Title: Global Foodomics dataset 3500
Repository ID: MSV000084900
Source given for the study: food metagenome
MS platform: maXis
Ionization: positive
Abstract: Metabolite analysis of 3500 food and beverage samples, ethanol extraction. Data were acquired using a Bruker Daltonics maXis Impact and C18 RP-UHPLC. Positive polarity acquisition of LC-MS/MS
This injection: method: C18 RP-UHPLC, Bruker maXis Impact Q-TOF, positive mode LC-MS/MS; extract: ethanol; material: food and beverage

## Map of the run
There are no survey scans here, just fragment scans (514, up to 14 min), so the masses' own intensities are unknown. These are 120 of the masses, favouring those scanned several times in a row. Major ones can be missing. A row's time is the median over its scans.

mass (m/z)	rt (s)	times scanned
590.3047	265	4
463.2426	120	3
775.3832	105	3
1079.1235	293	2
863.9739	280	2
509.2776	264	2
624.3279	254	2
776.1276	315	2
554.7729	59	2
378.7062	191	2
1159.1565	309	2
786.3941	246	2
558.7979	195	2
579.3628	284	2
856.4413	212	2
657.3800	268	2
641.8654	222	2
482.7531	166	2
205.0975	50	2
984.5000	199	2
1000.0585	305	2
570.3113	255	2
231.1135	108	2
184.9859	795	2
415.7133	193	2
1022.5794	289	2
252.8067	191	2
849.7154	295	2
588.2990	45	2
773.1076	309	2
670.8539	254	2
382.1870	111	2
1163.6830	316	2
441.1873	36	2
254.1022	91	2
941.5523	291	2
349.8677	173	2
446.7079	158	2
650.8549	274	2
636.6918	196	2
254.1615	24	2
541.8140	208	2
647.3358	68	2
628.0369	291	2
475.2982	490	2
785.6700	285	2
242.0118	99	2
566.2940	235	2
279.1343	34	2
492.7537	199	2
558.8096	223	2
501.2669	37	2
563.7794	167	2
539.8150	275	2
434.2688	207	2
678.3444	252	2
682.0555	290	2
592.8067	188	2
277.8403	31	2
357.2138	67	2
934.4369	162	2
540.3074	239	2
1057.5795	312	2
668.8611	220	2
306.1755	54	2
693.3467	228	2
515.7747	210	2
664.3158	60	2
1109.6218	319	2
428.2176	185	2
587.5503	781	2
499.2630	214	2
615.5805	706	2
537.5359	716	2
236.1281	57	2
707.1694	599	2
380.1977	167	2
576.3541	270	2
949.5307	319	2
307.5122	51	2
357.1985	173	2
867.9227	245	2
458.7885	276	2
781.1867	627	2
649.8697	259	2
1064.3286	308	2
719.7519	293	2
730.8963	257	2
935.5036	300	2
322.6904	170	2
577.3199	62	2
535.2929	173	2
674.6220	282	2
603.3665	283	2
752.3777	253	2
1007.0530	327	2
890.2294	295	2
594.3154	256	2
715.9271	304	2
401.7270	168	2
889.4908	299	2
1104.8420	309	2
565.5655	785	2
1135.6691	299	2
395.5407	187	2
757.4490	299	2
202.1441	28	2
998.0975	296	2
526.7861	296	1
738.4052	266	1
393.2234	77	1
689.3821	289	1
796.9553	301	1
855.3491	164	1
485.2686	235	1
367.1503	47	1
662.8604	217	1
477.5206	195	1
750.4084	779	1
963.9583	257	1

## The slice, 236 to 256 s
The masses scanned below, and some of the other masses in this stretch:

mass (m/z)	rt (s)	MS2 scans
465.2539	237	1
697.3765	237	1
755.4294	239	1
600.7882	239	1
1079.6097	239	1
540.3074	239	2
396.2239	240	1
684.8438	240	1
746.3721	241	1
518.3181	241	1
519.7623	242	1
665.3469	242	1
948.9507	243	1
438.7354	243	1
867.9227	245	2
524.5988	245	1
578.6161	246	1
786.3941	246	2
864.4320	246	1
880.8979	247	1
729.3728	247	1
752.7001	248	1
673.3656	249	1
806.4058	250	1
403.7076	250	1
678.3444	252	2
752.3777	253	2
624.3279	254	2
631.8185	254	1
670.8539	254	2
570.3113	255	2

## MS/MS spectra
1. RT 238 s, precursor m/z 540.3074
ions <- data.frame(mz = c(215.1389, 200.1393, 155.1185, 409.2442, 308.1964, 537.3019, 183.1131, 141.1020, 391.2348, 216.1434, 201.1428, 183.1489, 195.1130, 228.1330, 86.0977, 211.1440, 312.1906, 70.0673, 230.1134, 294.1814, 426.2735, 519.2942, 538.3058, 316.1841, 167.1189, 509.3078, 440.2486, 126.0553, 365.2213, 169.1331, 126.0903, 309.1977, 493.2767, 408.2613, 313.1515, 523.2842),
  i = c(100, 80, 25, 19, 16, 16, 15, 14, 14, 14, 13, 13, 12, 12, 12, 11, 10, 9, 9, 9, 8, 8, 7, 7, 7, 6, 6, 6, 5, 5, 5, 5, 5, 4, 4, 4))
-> Small ions: 167.1189 C9H15N2O+, 86.0977 C5H12N+. Formula: undetermined. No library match.

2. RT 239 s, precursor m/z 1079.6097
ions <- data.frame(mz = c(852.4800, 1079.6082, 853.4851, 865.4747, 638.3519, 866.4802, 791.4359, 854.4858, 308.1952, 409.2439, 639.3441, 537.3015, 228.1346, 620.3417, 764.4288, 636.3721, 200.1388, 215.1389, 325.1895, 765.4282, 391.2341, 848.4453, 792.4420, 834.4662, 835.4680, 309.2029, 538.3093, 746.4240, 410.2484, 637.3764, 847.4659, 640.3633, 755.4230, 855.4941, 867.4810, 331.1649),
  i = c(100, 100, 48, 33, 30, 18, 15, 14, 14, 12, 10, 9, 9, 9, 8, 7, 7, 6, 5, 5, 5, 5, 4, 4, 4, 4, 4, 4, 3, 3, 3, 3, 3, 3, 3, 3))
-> Tentatively CCC(C)C(NC(=O)C(N)CC(N)=O)C(=O)N1CCCC1C(=O)N1CCCC1C(=O)NC(CC(C)C)C(=O)NC(C(=O)NC(CCC(N)=O)C(=O)NC(C(=O)N1CCCC1C(=O)NC(C(=O)O)C(C)C)C(C)O)C(C)O or a related isomer (C49H82N12O15, [M+H]+). Likely class: Polypeptides.
Candidates for C49H82N12O15 [M+H]+, with the chance of each:
  CCC(C)C(NC(=O)C(N)CC(N)=O)C(=O)N1CCCC1C(=O)N1CCCC1C(=O)NC(CC(C)C)C(=O)NC(C(=O)NC(CCC(N)=O)C(=O)NC(C(=O)N1CCCC1C(=O)NC(C(=O)O)C(C)C)C(C)O)C(C)O 0.34
  CC(C)CC(NC(=O)C1CCCN1C(=O)C1CCCN1C(=O)C(CC(C)C)NC(=O)C(N)CC(N)=O)C(=O)NC(C(=O)NC(CCC(N)=O)C(=O)NC(C(=O)N1CCCC1C(=O)NC(C(=O)O)C(C)C)C(C)O)C(C)O (in silico) 0.03
  something else 0.63
Peak assignments:
  228.1346 C10H18N3O3+
  834.4662 C40H64N7O12+
  848.4453 C40H62N7O13+
  1079.6082 C49H83N12O15+ (precursor)

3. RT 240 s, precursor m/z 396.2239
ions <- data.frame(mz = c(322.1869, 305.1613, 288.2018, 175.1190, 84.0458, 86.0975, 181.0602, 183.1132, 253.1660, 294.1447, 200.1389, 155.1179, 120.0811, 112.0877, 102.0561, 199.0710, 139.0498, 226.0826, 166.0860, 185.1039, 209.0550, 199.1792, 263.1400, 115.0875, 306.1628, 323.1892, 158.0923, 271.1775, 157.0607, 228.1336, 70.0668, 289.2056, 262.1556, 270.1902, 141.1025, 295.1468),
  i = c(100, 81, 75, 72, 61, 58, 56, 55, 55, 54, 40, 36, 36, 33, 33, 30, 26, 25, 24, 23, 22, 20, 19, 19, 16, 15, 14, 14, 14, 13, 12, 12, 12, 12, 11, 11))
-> Neutral losses: C3H9NO2 to 305.1613. Small ions: 158.0923 C6H12N3O2+, 157.0607 C6H9N2O3+, 120.0811 C8H10N+, 115.0875 C5H11N2O+, 102.0561 C4H8NO2+, 86.0975 C5H12N+. Possible markers: 120.0811 (phenylalanine immonium), 86.0975 (leucine or isoleucine immonium). Formula: undetermined. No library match.

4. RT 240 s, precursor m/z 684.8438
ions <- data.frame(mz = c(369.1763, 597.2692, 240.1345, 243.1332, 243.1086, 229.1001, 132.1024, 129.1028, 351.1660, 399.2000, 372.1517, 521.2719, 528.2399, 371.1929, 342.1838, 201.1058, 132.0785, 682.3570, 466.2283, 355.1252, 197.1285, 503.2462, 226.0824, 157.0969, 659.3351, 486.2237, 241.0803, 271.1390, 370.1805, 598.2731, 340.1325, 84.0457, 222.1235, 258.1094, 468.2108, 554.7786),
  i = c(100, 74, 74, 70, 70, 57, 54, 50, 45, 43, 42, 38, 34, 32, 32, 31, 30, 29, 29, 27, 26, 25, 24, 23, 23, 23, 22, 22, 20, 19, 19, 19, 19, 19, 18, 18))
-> Small ions: 84.0457 C4H6NO+. Possible markers: 84.0457 (glutamate or glutamine fragment). Formula: undetermined. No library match.

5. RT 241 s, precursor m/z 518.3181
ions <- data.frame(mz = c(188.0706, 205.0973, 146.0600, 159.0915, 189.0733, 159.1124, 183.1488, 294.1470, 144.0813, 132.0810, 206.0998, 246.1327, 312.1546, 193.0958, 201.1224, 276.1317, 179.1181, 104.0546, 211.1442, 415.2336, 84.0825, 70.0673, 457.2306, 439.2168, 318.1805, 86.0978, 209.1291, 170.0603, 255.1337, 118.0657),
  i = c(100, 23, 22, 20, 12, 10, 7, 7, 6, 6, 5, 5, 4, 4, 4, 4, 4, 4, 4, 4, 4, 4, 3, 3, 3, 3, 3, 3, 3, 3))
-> Likely formula C23H43N5O8 ([M+H]+, ion C23H44N5O8+). This scan alone may not settle the call.
Peak assignments:
  132.0810 C9H10N+
  144.0813 C10H10N+
  146.0600 C9H8NO+
  159.0915 C10H11N2+
  188.0706 C11H10NO2+
  205.0973 C11H13N2O2+

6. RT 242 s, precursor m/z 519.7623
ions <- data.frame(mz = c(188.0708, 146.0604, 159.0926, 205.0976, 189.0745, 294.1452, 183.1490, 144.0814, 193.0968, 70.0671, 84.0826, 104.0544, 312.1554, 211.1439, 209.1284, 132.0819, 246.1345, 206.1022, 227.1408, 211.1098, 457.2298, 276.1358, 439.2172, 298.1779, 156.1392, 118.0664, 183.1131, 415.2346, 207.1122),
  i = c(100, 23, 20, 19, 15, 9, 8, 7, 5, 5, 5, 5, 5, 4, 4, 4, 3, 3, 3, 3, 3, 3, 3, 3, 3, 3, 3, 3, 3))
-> Small ions: 159.0926 C10H11N2+, 144.0814 C10H10N+. Possible markers: 159.0926 (tryptophan immonium). Formula: undetermined. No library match.

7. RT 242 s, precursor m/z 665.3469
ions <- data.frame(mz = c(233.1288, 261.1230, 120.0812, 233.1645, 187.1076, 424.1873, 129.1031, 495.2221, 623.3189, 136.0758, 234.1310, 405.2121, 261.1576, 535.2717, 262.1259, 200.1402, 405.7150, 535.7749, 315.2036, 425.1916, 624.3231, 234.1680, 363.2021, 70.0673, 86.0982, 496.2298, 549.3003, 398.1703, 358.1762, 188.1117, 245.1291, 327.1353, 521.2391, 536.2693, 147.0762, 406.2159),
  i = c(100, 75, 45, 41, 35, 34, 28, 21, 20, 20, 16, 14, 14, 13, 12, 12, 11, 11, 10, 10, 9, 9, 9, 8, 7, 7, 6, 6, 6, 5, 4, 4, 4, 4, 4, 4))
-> Small ions: 129.1031 C6H13N2O+, 120.0812 C8H10N+. Possible markers: 120.0812 (phenylalanine immonium). Formula: undetermined. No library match.

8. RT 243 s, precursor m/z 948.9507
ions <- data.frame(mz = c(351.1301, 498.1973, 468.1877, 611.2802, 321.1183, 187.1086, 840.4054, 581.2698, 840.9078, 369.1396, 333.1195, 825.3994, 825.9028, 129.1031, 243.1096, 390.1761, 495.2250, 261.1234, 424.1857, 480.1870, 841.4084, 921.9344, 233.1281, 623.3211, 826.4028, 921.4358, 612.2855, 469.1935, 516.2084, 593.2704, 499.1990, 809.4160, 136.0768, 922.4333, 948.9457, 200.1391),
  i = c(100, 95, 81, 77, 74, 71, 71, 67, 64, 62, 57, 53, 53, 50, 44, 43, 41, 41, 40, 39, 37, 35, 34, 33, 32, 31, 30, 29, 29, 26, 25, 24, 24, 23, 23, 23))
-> Small ions: 136.0768 C8H10NO+, 129.1031 C6H13N2O+. Possible markers: 136.0768 (tyrosine immonium). Formula: undetermined. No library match.

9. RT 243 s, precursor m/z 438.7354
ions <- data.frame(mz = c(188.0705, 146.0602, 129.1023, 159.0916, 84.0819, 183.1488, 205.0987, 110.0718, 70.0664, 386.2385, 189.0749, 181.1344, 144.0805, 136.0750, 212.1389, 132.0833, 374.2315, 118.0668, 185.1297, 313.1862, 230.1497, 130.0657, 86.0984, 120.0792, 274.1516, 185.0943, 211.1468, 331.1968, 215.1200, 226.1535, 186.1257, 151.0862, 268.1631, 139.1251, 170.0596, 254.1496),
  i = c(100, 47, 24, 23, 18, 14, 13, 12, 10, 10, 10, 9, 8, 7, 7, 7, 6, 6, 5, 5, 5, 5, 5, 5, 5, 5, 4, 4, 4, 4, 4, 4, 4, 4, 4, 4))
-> Small ions: 159.0916 C10H11N2+, 130.0657 C9H8N+, 84.0819 C5H10N+, 70.0664 C4H8N+. Possible markers: 159.0916 (tryptophan immonium), 84.0819 (lysine or pipecolate immonium). Formula: undetermined. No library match.

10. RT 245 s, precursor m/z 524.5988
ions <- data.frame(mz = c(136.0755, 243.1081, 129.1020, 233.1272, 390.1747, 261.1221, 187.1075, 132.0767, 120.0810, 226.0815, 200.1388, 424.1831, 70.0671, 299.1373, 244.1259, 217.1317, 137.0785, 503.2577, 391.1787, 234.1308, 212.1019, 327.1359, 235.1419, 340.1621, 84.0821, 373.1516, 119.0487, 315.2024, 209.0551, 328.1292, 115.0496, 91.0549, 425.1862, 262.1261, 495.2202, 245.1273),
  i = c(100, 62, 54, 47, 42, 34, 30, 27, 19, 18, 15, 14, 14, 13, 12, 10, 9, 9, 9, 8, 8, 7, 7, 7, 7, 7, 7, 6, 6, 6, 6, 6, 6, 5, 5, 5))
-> Small ions: 120.0810 C8H10N+, 91.0549 C7H7+, 84.0821 C5H10N+. Possible markers: 120.0810 (phenylalanine immonium). Formula: undetermined. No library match.

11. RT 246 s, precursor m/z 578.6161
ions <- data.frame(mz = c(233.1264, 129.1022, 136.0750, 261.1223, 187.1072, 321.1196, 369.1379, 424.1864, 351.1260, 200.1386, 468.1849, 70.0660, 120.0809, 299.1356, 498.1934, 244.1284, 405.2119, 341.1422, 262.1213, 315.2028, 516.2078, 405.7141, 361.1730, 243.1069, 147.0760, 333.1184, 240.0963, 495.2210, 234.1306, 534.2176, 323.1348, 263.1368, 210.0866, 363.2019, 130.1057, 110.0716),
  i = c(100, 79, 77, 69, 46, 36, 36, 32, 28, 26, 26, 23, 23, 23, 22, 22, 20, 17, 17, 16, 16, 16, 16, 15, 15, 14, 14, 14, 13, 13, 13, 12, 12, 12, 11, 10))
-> Small ions: 120.0809 C8H10N+, 110.0716 C5H8N3+, 70.0660 C4H8N+. Possible markers: 120.0809 (phenylalanine immonium), 70.0660 (proline immonium). Formula: undetermined. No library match.

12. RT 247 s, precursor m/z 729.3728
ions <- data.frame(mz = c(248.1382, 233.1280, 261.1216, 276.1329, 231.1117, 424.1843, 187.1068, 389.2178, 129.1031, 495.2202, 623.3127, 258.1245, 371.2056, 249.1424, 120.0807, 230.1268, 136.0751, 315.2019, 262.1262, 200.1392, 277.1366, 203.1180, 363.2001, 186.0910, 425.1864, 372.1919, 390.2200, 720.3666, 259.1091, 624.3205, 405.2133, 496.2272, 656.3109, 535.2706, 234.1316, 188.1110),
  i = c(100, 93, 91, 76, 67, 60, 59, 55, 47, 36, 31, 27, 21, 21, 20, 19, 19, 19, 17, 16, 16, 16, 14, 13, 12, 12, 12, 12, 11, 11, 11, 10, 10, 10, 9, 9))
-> Small ions: 129.1031 C6H13N2O+, 120.0807 C8H10N+. Possible markers: 120.0807 (phenylalanine immonium). Formula: undetermined. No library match.

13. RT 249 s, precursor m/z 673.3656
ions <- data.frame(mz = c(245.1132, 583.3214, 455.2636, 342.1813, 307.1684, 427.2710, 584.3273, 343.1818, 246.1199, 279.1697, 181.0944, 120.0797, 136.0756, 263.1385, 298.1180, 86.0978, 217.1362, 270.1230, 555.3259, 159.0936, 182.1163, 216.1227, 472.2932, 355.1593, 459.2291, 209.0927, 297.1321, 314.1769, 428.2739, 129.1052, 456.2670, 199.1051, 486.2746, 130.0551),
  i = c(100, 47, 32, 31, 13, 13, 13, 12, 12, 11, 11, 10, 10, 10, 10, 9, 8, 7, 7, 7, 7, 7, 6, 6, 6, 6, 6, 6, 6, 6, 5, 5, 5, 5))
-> Likely formula C32H48N8O8 ([M+H]+, ion C32H49N8O8+). Likely class: Polypeptides. This scan alone may not settle the call.
Candidates for C32H48N8O8 [M+H]+, with the chance of each:
  CC(C)CC(NC(=O)C(NC(=O)C(CCC(N)=O)NC(=O)C(Cc1c[nH]c2ccccc12)NC(=O)C(N)CCC(N)=O)C(C)C)C(=O)O (in silico) 0.10
  something else 0.90
Peak assignments:
  86.0978 C5H12N+
  136.0756 C8H10NO+
  209.0927 C10H13N2O3+
  246.1199 C8H16N5O4+
  263.1385 C10H15N8O+
  279.1697 C11H19N8O+
  314.1769 C19H24NO3+
  355.1593 C10H23N6O8+
  555.3259 C24H43N8O7+ (loss of C8H6O)
  583.3214 C25H43N8O8+ (loss of C7H6)

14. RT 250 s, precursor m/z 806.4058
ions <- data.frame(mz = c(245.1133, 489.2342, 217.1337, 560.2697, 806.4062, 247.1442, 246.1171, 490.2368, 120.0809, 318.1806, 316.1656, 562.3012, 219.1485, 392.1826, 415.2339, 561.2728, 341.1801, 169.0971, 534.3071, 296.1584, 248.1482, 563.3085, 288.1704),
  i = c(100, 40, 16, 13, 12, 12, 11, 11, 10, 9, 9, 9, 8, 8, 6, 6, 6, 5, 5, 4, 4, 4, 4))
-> Likely formula C41H55N7O10 ([M+H]+, ion C41H56N7O10+). This scan alone may not settle the call.
Candidates for C41H55N7O10 [M+H]+, with the chance of each:
  CC(NC(=O)C(NC(=O)C(N)Cc1ccccc1)C(C)C)C(=O)N1CCCC1C(=O)NC(Cc1ccccc1)C(=O)N1CCCC1C(=O)NC(CCC(=O)O)C(=O)O 0.42
  something else 0.58
Peak assignments:
  120.0809 C8H10N+
  169.0971 C8H13N2O2+
  217.1337 C13H17N2O+
  245.1133 C10H17N2O5+
  296.1584 C9H22N5O6+
  341.1801 C10H25N6O7+
  806.4062 C41H56N7O10+ (precursor)

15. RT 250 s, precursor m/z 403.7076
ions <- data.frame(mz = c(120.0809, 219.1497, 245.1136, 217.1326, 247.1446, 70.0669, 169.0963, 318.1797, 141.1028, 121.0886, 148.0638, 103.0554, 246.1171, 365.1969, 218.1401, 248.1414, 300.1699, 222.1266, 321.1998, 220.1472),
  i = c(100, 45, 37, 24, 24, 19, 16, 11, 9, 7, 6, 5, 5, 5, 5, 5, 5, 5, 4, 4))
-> Small ions: 120.0809 C8H10N+, 103.0554 C8H7+. Possible markers: 120.0809 (phenylalanine immonium). Formula: undetermined. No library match.

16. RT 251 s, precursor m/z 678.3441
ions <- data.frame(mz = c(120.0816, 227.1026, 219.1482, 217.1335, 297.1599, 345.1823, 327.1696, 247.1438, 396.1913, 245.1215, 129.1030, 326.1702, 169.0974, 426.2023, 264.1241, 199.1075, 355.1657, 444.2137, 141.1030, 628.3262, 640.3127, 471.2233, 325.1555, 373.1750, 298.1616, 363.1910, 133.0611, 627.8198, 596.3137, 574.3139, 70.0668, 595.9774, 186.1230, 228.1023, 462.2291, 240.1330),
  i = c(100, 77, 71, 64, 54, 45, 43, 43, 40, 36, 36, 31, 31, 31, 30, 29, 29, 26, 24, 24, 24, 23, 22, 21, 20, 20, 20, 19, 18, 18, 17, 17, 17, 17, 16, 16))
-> Small ions: 129.1030 C6H13N2O+, 120.0816 C8H10N+. Possible markers: 120.0816 (phenylalanine immonium). Formula: undetermined. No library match.

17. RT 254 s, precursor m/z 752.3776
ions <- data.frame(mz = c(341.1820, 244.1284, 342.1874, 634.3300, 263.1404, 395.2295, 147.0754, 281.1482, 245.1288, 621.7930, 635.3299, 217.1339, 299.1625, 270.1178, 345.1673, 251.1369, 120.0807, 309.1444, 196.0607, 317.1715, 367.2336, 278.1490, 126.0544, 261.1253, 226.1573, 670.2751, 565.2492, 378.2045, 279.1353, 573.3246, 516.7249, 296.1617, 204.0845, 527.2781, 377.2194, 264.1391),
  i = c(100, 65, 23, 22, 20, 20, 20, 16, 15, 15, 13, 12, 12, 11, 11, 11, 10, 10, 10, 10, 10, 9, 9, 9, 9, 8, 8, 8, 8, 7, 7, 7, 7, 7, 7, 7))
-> Small ions: 120.0807 C8H10N+. Formula: undetermined. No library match.

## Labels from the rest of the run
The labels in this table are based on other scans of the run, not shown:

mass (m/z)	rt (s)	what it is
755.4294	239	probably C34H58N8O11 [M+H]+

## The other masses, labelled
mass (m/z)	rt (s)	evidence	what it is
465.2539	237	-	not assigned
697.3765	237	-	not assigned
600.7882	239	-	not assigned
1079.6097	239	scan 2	tentatively CCC(C)C(NC(=O)C(N)CC(N)=O)C(=O)N1CCCC1C(=O)N1CCCC1C(=O)NC(CC(C)C)C(=O)NC(C(=O)NC(CCC(N)=O)C(=O)NC(C(=O)N1CCCC1C(=O)NC(C(=O)O)C(C)C)C(C)O)C(C)O or an isomer, C49H82N12O15 [M+H]+
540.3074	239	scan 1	not assigned
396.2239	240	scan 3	not assigned
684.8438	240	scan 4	not assigned
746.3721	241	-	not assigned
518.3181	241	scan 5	probably C23H43N5O8 [M+H]+
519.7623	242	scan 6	not assigned
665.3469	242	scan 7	not assigned
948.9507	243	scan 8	not assigned
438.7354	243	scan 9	not assigned
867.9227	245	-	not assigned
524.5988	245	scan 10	not assigned
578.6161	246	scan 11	not assigned
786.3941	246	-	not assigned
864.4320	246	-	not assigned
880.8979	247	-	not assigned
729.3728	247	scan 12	not assigned
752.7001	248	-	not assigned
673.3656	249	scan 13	probably C32H48N8O8 [M+H]+
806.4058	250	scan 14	probably C41H55N7O10 [M+H]+
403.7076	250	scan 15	not assigned
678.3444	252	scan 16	not assigned
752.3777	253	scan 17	not assigned
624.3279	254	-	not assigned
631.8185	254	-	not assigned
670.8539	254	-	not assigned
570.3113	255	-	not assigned